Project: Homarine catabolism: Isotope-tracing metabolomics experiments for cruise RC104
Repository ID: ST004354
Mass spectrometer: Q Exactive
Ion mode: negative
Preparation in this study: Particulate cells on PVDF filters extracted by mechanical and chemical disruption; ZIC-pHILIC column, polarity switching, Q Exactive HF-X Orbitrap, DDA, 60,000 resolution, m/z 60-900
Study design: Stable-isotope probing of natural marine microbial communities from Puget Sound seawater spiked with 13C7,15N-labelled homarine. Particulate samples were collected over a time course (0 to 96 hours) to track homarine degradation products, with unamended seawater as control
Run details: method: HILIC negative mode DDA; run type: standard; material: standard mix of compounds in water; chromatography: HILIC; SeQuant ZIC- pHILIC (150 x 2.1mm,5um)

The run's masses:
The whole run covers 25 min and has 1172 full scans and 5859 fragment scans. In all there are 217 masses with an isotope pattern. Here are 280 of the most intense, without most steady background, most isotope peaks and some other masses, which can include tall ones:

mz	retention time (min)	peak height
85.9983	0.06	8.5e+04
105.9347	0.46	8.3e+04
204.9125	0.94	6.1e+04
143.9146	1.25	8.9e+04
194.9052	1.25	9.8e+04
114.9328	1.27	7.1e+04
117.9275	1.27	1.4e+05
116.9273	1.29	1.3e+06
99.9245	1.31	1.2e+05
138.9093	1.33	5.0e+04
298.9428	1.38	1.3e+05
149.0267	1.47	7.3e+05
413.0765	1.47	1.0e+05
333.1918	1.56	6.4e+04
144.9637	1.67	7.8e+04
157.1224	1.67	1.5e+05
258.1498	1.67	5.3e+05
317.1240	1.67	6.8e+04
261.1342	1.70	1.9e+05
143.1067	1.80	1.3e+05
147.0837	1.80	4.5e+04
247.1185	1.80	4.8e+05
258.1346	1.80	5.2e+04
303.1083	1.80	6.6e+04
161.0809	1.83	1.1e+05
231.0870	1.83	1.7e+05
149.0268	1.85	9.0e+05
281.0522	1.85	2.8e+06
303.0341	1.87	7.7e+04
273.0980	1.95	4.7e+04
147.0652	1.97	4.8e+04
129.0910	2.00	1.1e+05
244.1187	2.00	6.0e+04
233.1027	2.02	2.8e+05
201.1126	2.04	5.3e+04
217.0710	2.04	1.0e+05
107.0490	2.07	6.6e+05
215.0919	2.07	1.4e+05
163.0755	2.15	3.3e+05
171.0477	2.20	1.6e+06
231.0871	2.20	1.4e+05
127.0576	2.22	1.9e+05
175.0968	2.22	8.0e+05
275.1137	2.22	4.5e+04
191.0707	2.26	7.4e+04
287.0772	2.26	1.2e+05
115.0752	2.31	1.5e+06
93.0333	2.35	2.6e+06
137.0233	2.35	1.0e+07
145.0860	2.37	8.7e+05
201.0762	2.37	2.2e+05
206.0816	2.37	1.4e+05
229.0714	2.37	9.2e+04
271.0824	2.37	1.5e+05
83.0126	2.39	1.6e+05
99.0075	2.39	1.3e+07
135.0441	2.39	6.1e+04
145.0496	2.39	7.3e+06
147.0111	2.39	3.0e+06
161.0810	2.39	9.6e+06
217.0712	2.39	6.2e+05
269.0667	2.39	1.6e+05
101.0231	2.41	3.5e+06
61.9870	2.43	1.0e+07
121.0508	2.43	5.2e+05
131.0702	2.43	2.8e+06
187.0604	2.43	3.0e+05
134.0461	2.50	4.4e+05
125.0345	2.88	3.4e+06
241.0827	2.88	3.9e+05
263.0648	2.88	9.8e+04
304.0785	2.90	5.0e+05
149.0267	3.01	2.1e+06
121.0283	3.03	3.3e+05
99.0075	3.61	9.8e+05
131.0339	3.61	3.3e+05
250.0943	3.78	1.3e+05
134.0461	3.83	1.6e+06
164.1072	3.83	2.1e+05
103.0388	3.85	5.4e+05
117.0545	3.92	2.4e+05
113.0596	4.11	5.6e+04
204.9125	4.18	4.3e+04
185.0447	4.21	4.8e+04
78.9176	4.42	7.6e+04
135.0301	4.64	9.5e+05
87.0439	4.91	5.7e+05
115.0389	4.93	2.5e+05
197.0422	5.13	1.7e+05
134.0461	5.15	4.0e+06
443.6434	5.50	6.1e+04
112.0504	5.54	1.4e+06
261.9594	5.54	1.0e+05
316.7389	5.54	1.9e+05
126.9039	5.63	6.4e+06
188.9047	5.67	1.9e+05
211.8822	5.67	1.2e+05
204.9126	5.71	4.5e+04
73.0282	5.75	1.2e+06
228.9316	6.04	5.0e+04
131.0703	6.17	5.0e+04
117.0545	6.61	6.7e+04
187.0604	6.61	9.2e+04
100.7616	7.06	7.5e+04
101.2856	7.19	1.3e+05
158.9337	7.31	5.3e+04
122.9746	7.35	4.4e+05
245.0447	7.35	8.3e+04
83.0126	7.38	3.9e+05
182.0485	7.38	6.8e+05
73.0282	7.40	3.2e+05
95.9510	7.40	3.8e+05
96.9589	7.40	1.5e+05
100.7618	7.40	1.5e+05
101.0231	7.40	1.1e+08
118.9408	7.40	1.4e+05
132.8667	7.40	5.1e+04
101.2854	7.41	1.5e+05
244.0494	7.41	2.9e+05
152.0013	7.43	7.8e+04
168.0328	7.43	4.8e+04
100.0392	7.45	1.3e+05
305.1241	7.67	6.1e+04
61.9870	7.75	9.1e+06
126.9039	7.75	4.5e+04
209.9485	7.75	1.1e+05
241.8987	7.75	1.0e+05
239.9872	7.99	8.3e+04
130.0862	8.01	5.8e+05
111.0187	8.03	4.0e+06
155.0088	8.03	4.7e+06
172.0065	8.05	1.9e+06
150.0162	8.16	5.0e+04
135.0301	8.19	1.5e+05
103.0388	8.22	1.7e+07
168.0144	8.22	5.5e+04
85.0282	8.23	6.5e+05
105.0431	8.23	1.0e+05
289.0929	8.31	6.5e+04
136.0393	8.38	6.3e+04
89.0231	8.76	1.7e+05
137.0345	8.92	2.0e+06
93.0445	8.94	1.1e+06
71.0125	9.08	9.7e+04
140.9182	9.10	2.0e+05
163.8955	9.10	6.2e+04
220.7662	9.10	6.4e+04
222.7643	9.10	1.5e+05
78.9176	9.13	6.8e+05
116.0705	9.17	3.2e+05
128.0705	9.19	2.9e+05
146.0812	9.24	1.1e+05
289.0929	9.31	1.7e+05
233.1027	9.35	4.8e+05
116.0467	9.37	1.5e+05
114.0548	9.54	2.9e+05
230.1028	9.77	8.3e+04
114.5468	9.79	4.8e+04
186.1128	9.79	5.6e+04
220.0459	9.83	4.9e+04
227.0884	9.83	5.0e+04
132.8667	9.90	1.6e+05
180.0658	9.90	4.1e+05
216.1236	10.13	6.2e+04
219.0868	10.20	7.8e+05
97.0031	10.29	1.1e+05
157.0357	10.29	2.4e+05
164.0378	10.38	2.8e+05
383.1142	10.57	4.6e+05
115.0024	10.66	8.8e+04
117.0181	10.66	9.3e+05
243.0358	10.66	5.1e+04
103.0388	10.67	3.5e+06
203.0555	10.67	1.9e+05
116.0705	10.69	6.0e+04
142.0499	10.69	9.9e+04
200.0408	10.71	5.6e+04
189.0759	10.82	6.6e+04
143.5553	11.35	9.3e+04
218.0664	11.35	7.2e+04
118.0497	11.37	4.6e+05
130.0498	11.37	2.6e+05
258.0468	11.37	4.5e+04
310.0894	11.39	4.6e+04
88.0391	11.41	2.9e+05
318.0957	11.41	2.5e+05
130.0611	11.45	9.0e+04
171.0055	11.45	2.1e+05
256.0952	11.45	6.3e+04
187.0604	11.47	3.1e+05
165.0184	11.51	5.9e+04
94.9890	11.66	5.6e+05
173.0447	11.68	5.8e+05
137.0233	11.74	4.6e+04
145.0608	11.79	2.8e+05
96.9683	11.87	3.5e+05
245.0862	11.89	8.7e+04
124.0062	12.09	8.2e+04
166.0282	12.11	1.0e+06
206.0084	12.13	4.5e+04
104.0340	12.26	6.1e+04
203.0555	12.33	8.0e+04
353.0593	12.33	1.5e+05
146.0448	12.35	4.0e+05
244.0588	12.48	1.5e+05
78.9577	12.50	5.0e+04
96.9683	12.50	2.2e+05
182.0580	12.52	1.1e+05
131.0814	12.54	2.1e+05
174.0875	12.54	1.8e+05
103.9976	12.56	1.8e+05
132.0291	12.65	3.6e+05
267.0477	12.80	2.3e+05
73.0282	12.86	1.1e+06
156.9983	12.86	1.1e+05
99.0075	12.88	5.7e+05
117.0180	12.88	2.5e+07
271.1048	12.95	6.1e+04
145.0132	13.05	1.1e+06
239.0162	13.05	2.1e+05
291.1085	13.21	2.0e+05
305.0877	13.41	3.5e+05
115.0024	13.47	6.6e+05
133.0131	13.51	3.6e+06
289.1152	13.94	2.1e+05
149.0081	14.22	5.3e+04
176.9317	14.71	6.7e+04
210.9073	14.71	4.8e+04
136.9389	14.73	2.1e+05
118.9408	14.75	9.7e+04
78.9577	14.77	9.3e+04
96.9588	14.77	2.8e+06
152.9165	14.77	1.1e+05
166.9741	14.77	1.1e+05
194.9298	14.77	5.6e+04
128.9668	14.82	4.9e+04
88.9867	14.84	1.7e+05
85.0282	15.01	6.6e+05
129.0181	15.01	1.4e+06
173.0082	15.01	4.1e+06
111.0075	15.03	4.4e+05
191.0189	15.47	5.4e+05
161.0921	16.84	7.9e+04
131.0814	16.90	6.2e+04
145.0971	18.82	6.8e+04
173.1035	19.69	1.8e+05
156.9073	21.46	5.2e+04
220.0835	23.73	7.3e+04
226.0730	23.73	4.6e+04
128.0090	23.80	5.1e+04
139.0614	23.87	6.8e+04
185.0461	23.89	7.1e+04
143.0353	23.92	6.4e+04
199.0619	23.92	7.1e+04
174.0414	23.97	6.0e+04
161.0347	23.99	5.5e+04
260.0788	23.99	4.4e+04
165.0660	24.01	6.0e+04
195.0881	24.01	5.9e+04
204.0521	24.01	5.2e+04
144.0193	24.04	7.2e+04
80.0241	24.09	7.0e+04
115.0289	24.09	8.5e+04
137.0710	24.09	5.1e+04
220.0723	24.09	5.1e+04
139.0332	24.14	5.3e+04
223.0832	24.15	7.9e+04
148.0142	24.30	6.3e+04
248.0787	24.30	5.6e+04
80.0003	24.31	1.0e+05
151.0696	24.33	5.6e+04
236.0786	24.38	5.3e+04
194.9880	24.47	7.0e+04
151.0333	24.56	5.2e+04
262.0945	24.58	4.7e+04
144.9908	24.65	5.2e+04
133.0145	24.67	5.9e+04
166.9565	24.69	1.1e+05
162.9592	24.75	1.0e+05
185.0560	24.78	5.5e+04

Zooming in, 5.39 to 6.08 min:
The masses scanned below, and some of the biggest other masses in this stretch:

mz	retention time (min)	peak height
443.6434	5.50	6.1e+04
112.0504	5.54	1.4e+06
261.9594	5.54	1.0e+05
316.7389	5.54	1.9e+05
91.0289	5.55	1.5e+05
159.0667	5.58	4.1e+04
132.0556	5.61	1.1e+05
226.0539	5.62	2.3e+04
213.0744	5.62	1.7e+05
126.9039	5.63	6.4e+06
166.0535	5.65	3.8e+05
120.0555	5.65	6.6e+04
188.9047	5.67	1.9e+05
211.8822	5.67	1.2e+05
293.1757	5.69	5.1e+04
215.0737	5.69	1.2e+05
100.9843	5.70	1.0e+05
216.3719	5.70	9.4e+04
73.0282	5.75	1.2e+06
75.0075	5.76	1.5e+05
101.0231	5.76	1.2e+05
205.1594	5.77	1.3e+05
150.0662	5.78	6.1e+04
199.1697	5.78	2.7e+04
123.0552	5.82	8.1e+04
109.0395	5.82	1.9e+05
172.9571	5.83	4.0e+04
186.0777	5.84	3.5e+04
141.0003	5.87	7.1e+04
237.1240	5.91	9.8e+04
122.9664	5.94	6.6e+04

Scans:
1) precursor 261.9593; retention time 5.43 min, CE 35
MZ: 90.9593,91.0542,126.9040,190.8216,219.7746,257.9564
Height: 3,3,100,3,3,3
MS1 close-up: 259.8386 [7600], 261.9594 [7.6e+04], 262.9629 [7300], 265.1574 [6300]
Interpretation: Likely inorganic or metal-containing ion. Estimated probability 0.65.

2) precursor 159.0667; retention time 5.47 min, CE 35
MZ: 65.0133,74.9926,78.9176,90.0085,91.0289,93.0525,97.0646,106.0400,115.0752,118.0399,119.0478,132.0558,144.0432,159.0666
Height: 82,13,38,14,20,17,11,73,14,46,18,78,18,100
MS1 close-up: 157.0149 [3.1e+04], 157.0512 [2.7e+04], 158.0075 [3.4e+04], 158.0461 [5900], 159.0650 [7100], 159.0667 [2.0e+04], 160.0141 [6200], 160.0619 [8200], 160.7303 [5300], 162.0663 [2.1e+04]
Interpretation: Composition C8H7N4-; not identified further. Estimated probability 0.91.
Peak assignments:
  159.0666: C8H7N4- precursor
  144.0432: C7H4N4-•
  132.0558: C7H6N3-
  119.0478: C6H5N3-•
  118.0399: C6H4N3-
  106.0400: C5H4N3-
  91.0289: C5H3N2-
  90.0085: C4N3-
  65.0133: C3HN2-

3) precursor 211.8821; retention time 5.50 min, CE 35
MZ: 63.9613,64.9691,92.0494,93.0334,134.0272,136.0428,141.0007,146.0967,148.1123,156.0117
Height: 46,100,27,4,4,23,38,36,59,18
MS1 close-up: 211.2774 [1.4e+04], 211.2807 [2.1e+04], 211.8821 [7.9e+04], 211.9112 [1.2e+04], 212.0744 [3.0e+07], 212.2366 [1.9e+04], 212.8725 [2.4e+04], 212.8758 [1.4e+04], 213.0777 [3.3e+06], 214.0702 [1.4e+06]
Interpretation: Formula: undetermined. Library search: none. The spectrum may be mixed.

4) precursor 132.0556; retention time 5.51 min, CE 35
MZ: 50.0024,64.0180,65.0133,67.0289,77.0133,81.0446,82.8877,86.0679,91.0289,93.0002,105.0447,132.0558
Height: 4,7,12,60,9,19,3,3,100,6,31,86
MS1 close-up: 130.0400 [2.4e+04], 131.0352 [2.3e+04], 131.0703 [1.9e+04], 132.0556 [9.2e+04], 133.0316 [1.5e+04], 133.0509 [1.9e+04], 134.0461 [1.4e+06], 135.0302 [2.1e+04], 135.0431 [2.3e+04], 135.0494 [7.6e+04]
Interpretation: Best ion formula, uncertain: C7H6N3-. The call may need more than this one scan. Estimated probability 0.57.
Peak assignments:
  132.0558: C7H6N3- precursor
  105.0447: C6H5N2-
  91.0289: C5H3N2-
  77.0133: C4HN2-
  67.0289: C3H3N2-
  65.0133: C3HN2-
  64.0180: C4H2N-
  50.0024: C3N-

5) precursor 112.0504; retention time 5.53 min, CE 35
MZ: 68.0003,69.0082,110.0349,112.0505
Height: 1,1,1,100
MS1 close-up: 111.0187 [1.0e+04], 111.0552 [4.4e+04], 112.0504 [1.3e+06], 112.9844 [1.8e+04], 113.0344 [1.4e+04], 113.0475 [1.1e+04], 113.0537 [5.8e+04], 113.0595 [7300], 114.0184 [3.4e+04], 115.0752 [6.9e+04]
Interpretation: Ion C4H6N3O-, likely [M-H]- of C4H7N3O; structure open. Estimated probability 0.89.
Peak assignments:
  112.0505: C4H6N3O- precursor
  69.0082: C2HN2O-
  68.0003: C2N2O-•
Chance of each structure for C4H7N3O [M-H]-:
  Creatinine, CN1CC(=O)NC1=N: 16%
  not listed: 84%

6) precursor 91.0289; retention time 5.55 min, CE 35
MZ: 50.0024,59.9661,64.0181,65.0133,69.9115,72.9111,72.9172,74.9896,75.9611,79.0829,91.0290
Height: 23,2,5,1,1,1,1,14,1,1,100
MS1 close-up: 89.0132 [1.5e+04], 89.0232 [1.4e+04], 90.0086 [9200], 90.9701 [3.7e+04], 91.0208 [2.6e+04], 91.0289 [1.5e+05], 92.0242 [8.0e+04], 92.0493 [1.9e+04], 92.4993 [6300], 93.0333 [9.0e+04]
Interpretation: Losses from the precursor: HCN to 64.0181. Fragments with one fitting formula: 64.0181 C4H2N-. Formula: undetermined. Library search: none.

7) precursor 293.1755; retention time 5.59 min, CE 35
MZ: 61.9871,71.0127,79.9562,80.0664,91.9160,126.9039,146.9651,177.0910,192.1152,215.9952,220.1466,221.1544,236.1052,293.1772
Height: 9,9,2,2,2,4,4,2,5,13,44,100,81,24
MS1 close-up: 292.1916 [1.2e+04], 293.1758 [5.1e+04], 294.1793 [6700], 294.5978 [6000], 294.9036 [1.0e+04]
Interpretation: Composition C17H25O4-; not identified further. This scan alone may not settle the call.

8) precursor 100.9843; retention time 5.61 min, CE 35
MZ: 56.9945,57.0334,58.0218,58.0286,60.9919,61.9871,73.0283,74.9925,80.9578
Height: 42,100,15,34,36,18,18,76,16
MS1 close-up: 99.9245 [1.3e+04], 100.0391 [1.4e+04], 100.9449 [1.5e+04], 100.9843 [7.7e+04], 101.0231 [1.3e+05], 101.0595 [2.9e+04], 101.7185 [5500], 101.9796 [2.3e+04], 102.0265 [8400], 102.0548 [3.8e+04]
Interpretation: Losses from the precursor: CO2 to 56.9945. Formula: undetermined. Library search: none. The spectrum may be mixed.

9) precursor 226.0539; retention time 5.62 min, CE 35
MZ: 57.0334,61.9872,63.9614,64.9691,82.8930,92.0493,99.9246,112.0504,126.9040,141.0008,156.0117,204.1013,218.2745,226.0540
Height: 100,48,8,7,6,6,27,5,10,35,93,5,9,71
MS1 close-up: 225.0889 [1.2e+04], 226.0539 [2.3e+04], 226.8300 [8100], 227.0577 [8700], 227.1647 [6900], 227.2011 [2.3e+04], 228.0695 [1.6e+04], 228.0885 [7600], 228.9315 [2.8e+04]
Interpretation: Fragments with one fitting formula: 92.0493 C6H6N-, 57.0334 C3H5O-. Formula: undetermined. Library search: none.

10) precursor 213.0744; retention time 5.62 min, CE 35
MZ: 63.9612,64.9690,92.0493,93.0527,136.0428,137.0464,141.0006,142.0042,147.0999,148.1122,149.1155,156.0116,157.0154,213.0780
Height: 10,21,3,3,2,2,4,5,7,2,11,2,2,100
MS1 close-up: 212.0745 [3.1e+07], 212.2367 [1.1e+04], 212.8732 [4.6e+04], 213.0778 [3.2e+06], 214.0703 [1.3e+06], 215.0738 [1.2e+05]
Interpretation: Fragments with one fitting formula: 92.0493 C6H6N-. Formula: undetermined. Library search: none. The spectrum may be mixed.

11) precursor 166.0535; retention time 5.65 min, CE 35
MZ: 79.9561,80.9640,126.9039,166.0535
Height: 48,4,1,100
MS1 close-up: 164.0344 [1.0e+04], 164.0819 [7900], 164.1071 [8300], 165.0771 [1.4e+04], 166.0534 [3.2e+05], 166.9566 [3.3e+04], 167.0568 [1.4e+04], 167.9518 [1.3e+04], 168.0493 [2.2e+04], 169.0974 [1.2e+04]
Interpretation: Likely inorganic or metal-containing ion. This scan alone may not settle the call. Estimated probability 0.78.

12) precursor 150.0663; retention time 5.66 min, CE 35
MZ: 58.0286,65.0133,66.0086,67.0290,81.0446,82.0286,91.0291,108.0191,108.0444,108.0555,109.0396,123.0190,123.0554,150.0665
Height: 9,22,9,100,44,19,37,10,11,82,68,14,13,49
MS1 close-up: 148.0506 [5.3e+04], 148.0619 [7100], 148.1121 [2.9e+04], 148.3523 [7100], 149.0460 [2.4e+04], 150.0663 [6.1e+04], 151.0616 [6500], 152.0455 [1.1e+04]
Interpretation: Losses from the precursor: HCN to 123.0554, C2H2O to 108.0555, C3H6 to 108.0191. Tentative formulas, best first: C7H8N3O-, score 0.59. If right, neutral C7H9N3O, [M-H]-. Assuming C7H8N3O-: fragment formulas: 123.0554 C6H7N2O-, 109.0396 C5H5N2O-, 108.0555 C5H6N3-, 108.0444 C6H6NO-, 108.0191 C4H2N3O-, 91.0291 C5H3N2-, 82.0286 C4H4NO-, 81.0446 C4H5N2-, 67.0290 C3H3N2-, 65.0133 C3HN2-, 58.0286 C2H4NO-. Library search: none.

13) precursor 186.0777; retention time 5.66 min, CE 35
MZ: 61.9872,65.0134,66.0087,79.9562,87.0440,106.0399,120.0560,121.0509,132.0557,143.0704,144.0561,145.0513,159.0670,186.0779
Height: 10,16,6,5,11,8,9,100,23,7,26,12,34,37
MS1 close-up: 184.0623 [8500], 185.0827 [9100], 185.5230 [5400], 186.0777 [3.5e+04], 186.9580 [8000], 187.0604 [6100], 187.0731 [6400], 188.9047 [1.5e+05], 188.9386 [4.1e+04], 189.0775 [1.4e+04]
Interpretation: Ion C9H8N5-, likely [M-H]- of C9H9N5; structure open. Estimated probability 0.91.
Peak assignments:
  186.0779: C9H8N5- precursor
  159.0670: C8H7N4-
  145.0513: C7H5N4-
  144.0561: C8H6N3-
  132.0557: C7H6N3-
  121.0509: C5H5N4-
  120.0560: C6H6N3-
  106.0399: C5H4N3-
  65.0134: C3HN2-

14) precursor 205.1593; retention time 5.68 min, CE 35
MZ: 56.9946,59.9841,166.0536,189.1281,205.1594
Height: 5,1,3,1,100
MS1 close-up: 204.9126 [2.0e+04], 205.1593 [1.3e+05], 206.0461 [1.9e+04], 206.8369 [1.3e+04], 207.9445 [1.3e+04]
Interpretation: Best ion formula, uncertain: C14H21O-. This scan alone may not settle the call.

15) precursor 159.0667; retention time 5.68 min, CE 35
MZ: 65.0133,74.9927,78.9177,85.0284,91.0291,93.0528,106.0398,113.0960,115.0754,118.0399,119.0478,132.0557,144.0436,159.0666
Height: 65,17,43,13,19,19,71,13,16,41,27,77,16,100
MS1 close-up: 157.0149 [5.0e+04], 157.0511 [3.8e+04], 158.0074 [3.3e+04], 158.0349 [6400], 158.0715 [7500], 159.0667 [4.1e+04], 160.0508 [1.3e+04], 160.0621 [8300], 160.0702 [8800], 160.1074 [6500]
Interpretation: Composition C8H7N4-; not identified further. Estimated probability 0.91.
Peak assignments:
  159.0666: C8H7N4- precursor
  144.0436: C7H4N4-•
  132.0557: C7H6N3-
  119.0478: C6H5N3-•
  118.0399: C6H4N3-
  106.0398: C5H4N3-
  91.0291: C5H3N2-
  65.0133: C3HN2-

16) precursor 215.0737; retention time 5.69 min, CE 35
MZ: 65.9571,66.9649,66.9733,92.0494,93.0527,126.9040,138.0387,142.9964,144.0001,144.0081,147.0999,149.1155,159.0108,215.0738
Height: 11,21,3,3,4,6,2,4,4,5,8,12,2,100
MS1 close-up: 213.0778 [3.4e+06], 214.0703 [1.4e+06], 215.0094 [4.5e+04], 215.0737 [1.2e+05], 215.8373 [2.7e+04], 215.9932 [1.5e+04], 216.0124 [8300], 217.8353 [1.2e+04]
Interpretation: Formula: undetermined. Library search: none.

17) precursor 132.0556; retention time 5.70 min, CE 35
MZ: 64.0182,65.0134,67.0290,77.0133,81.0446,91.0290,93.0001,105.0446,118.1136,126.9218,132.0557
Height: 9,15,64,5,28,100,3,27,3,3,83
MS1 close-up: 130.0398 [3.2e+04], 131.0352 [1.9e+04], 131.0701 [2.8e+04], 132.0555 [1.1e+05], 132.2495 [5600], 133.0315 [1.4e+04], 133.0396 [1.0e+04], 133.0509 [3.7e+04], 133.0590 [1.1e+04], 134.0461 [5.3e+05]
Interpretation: Best ion formula, uncertain: C7H6N3-. The call may need more than this one scan. Estimated probability 0.61.
Peak assignments:
  132.0557: C7H6N3- precursor
  105.0446: C6H5N2-
  91.0290: C5H3N2-
  77.0133: C4HN2-
  67.0290: C3H3N2-
  65.0134: C3HN2-
  64.0182: C4H2N-

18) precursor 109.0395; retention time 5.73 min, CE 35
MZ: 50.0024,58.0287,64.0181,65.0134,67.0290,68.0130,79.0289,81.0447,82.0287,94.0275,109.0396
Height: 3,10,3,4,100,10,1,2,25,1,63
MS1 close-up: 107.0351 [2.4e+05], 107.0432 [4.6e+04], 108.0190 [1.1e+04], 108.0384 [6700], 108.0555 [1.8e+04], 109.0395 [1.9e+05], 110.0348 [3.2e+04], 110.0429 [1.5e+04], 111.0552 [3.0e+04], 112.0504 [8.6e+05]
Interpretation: Losses from the precursor: HCN to 82.0287, C2H2O to 67.0290. Fragments with one fitting formula: 82.0287 C4H4NO-, 68.0130 C3H2NO-, 67.0290 C3H3N2-. Formula: undetermined. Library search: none.

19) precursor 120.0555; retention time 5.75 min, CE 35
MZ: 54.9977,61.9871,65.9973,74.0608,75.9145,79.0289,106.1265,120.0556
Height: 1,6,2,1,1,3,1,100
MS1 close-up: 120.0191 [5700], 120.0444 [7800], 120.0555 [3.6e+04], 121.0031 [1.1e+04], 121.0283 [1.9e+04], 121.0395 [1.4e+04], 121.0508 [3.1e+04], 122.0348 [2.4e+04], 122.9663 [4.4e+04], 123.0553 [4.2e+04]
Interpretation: Fragments with one fitting formula: 79.0289 C4H3N2-, 74.0608 C3H8NO-. Formula: undetermined. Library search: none.

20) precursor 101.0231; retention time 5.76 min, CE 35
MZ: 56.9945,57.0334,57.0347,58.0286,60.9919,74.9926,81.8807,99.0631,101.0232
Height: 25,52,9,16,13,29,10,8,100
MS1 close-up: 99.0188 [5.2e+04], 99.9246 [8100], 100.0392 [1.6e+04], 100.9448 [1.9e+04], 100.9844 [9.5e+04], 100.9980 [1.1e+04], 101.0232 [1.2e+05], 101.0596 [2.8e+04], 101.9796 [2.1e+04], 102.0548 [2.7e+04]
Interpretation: Best ion formula, uncertain: C4H5O3-. The spectrum may be mixed.

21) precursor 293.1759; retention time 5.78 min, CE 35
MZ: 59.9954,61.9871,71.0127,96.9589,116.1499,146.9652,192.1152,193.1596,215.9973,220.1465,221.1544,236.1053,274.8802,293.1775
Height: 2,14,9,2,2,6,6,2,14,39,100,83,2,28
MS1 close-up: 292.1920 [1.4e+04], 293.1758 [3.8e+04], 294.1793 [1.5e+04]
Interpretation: Composition C17H25O4-; not identified further. This scan alone may not settle the call.

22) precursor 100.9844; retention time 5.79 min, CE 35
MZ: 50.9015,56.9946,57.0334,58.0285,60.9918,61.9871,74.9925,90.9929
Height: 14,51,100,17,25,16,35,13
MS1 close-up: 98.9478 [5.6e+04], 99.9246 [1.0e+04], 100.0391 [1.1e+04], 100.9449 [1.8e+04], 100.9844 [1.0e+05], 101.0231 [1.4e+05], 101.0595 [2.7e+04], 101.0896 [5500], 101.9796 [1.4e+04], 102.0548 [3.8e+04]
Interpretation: Losses from the precursor: CO2 to 56.9946. Formula: undetermined. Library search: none. The spectrum may be mixed.

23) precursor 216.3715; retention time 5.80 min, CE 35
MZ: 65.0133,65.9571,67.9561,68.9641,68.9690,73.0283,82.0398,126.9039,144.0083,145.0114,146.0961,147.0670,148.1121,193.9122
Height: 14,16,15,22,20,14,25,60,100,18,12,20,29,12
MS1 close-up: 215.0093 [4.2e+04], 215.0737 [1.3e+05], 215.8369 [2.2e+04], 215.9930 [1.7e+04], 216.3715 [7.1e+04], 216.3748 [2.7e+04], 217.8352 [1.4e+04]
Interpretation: Formula: undetermined. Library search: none.

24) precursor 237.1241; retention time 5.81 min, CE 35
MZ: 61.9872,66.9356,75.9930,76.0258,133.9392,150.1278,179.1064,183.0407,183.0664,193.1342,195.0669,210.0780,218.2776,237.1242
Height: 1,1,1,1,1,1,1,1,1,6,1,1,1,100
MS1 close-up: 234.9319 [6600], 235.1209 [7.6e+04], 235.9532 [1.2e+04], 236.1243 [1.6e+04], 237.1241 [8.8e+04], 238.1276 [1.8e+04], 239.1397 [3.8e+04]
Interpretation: Composition C12H17N2O3-; not identified further. This scan alone may not settle the call. Estimated probability 0.97.
Peak assignments:
  237.1242: C12H17N2O3- precursor
  193.1342: C11H17N2O-
  183.0664: C12H9NO-•
  179.1064: C11H15O2-
  150.1278: C10H16N-

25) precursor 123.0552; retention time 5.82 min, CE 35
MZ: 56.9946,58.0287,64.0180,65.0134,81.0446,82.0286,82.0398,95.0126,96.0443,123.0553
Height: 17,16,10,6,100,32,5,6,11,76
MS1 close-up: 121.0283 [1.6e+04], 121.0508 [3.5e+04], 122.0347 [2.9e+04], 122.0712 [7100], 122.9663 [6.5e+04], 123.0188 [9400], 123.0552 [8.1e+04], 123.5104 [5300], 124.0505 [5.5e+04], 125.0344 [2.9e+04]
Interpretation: Losses from the precursor: C2H2O to 81.0446. Fragments with one fitting formula: 82.0286 C4H4NO-, 81.0446 C4H5N2-. Formula: undetermined. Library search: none. The spectrum may be mixed.

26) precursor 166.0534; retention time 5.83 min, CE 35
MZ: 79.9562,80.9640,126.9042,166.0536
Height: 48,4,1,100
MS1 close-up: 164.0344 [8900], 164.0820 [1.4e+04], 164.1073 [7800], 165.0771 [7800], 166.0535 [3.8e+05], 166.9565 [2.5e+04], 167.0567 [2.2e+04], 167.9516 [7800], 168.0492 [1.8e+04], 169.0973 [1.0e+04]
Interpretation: Likely inorganic or metal-containing ion. This scan alone may not settle the call. Estimated probability 0.78.

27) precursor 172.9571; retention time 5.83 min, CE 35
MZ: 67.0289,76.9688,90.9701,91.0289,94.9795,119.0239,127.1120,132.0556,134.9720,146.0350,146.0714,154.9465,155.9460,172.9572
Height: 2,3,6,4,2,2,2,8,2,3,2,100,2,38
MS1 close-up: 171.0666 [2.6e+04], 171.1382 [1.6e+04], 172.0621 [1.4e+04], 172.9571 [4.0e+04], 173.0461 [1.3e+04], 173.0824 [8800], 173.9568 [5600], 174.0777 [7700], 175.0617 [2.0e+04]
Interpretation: Tentative formulas, best first: C5H2ClN2OS-, score 0.18. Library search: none.

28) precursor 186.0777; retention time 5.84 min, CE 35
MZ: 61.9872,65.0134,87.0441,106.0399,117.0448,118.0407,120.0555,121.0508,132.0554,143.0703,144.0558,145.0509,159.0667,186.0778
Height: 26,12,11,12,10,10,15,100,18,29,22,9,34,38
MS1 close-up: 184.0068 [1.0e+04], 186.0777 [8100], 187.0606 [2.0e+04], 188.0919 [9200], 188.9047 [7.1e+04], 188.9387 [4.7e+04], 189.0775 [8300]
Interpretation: Best ion formula, uncertain: C9H8N5-. Estimated probability 0.84.
Peak assignments:
  186.0778: C9H8N5- precursor
  159.0667: C8H7N4-
  145.0509: C7H5N4-
  144.0558: C8H6N3-
  132.0554: C7H6N3-
  121.0508: C5H5N4-
  120.0555: C6H6N3-
  118.0407: C6H4N3-
  117.0448: C7H5N2-
  106.0399: C5H4N3-
  65.0134: C3HN2-

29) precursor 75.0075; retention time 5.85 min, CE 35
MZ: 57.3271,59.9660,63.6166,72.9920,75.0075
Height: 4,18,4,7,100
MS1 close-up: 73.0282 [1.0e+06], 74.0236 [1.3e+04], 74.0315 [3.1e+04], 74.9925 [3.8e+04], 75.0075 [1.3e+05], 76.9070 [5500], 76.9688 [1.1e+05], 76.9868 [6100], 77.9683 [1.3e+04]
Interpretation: Likely inorganic or metal-containing ion. This scan alone may not settle the call. Estimated probability 0.77.

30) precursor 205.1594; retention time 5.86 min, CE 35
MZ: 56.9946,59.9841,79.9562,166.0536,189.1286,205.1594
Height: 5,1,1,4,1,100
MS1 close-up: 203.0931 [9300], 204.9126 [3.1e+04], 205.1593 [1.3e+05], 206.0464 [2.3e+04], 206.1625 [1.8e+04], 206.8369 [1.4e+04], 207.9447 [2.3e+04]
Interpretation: Best ion formula, uncertain: C14H21O-. This scan alone may not settle the call.

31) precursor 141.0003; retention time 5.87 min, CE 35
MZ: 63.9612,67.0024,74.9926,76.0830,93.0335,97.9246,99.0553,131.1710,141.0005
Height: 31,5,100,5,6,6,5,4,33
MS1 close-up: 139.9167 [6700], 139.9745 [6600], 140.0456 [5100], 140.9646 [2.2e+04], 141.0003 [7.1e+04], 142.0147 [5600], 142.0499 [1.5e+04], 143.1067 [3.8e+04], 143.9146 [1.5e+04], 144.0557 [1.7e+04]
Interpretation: Best ion formula, uncertain: C6H5O2S-. This scan alone may not settle the call. Much of the strong signal is not assigned to this ion.

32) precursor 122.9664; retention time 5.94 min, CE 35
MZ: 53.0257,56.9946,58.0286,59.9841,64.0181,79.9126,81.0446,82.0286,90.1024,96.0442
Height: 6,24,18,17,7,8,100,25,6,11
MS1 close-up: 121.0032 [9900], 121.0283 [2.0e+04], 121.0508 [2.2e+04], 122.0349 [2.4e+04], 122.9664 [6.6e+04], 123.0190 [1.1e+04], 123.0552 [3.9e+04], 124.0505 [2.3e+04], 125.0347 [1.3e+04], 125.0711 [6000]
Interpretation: Formula: undetermined. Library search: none.

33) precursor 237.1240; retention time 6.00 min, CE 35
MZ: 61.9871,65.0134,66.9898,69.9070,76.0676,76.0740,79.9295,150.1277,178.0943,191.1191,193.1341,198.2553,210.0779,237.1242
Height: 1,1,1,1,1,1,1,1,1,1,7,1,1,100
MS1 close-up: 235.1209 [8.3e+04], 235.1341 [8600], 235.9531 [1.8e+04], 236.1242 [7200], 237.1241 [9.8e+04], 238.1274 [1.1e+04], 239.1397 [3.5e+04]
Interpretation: Tentative formulas, best first: C12H17N2O3-, score 0.78. Assuming C12H17N2O3-: fragment formulas: 193.1341 C11H17N2O-, 150.1277 C10H16N-, 65.0134 C3HN2-. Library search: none.

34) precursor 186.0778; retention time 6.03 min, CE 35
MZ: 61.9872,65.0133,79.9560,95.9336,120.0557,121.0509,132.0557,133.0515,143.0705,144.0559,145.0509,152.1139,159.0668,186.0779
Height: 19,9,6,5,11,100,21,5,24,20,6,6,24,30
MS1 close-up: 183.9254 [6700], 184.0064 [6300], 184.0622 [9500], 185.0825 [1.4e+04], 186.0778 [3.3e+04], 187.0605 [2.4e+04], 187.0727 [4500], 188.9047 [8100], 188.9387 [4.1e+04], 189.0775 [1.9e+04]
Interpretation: Best ion formula, uncertain: C9H8N5-. Estimated probability 0.84.
Peak assignments:
  186.0779: C9H8N5- precursor
  159.0668: C8H7N4-
  145.0509: C7H5N4-
  144.0559: C8H6N3-
  133.0515: C6H5N4-
  132.0557: C7H6N3-
  121.0509: C5H5N4-
  120.0557: C6H6N3-
  65.0133: C3HN2-

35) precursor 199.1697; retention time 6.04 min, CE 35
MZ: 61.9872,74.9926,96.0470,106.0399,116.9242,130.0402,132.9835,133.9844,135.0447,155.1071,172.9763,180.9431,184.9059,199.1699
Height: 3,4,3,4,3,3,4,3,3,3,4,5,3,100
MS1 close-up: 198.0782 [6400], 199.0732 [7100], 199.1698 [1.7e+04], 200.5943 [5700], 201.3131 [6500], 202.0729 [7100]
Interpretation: Best ion formula, uncertain: C12H23O2-.

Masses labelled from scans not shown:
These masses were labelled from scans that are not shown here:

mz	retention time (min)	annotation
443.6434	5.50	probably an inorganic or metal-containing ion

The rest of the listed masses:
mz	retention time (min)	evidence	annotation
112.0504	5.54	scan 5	probably C4H7N3O [M-H]-
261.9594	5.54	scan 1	probably an inorganic or metal-containing ion
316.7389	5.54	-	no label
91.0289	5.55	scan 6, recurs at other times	no label (perhaps background, or a peak's tail)
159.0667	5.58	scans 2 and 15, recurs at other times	C8H7N4- (perhaps background, or a peak's tail)
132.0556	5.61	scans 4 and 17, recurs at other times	tentatively C7H6N3- (perhaps background, or a peak's tail)
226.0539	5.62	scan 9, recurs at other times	no label (perhaps background, or a peak's tail)
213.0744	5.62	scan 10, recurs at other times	no label (perhaps background, or a peak's tail)
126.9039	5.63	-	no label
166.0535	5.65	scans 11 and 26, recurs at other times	probably an inorganic or metal-containing ion (perhaps background, or a peak's tail)
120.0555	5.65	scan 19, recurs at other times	no label (perhaps background, or a peak's tail)
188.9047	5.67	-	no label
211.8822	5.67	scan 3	no label
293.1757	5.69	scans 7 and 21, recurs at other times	probably C17H25O4- (perhaps background, or a peak's tail)
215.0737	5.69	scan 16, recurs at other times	no label (perhaps background, or a peak's tail)
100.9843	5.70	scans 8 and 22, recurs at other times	no label (perhaps background, or a peak's tail)
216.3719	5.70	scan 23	no label
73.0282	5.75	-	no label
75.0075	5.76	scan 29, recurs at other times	probably an inorganic or metal-containing ion (perhaps background, or a peak's tail)
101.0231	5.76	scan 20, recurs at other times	tentatively C4H5O3- (the spectrum may be mixed) (perhaps background, or a peak's tail)
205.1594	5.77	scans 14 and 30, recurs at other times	tentatively C14H21O- (perhaps background, or a peak's tail)
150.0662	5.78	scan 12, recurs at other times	no label (perhaps background, or a peak's tail)
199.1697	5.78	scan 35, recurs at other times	tentatively C12H23O2- (perhaps background, or a peak's tail)
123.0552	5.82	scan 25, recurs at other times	no label (perhaps background, or a peak's tail)
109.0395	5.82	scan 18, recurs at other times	no label (perhaps background, or a peak's tail)
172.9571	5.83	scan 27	no label
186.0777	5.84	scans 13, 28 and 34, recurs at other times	probably C9H9N5 [M-H]- (perhaps background, or a peak's tail)
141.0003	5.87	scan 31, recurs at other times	tentatively C6H5O2S- (the spectrum may be mixed) (perhaps background, or a peak's tail)
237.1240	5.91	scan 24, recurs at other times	probably C12H17N2O3- (perhaps background, or a peak's tail)
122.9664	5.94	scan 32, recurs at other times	no label (perhaps background, or a peak's tail)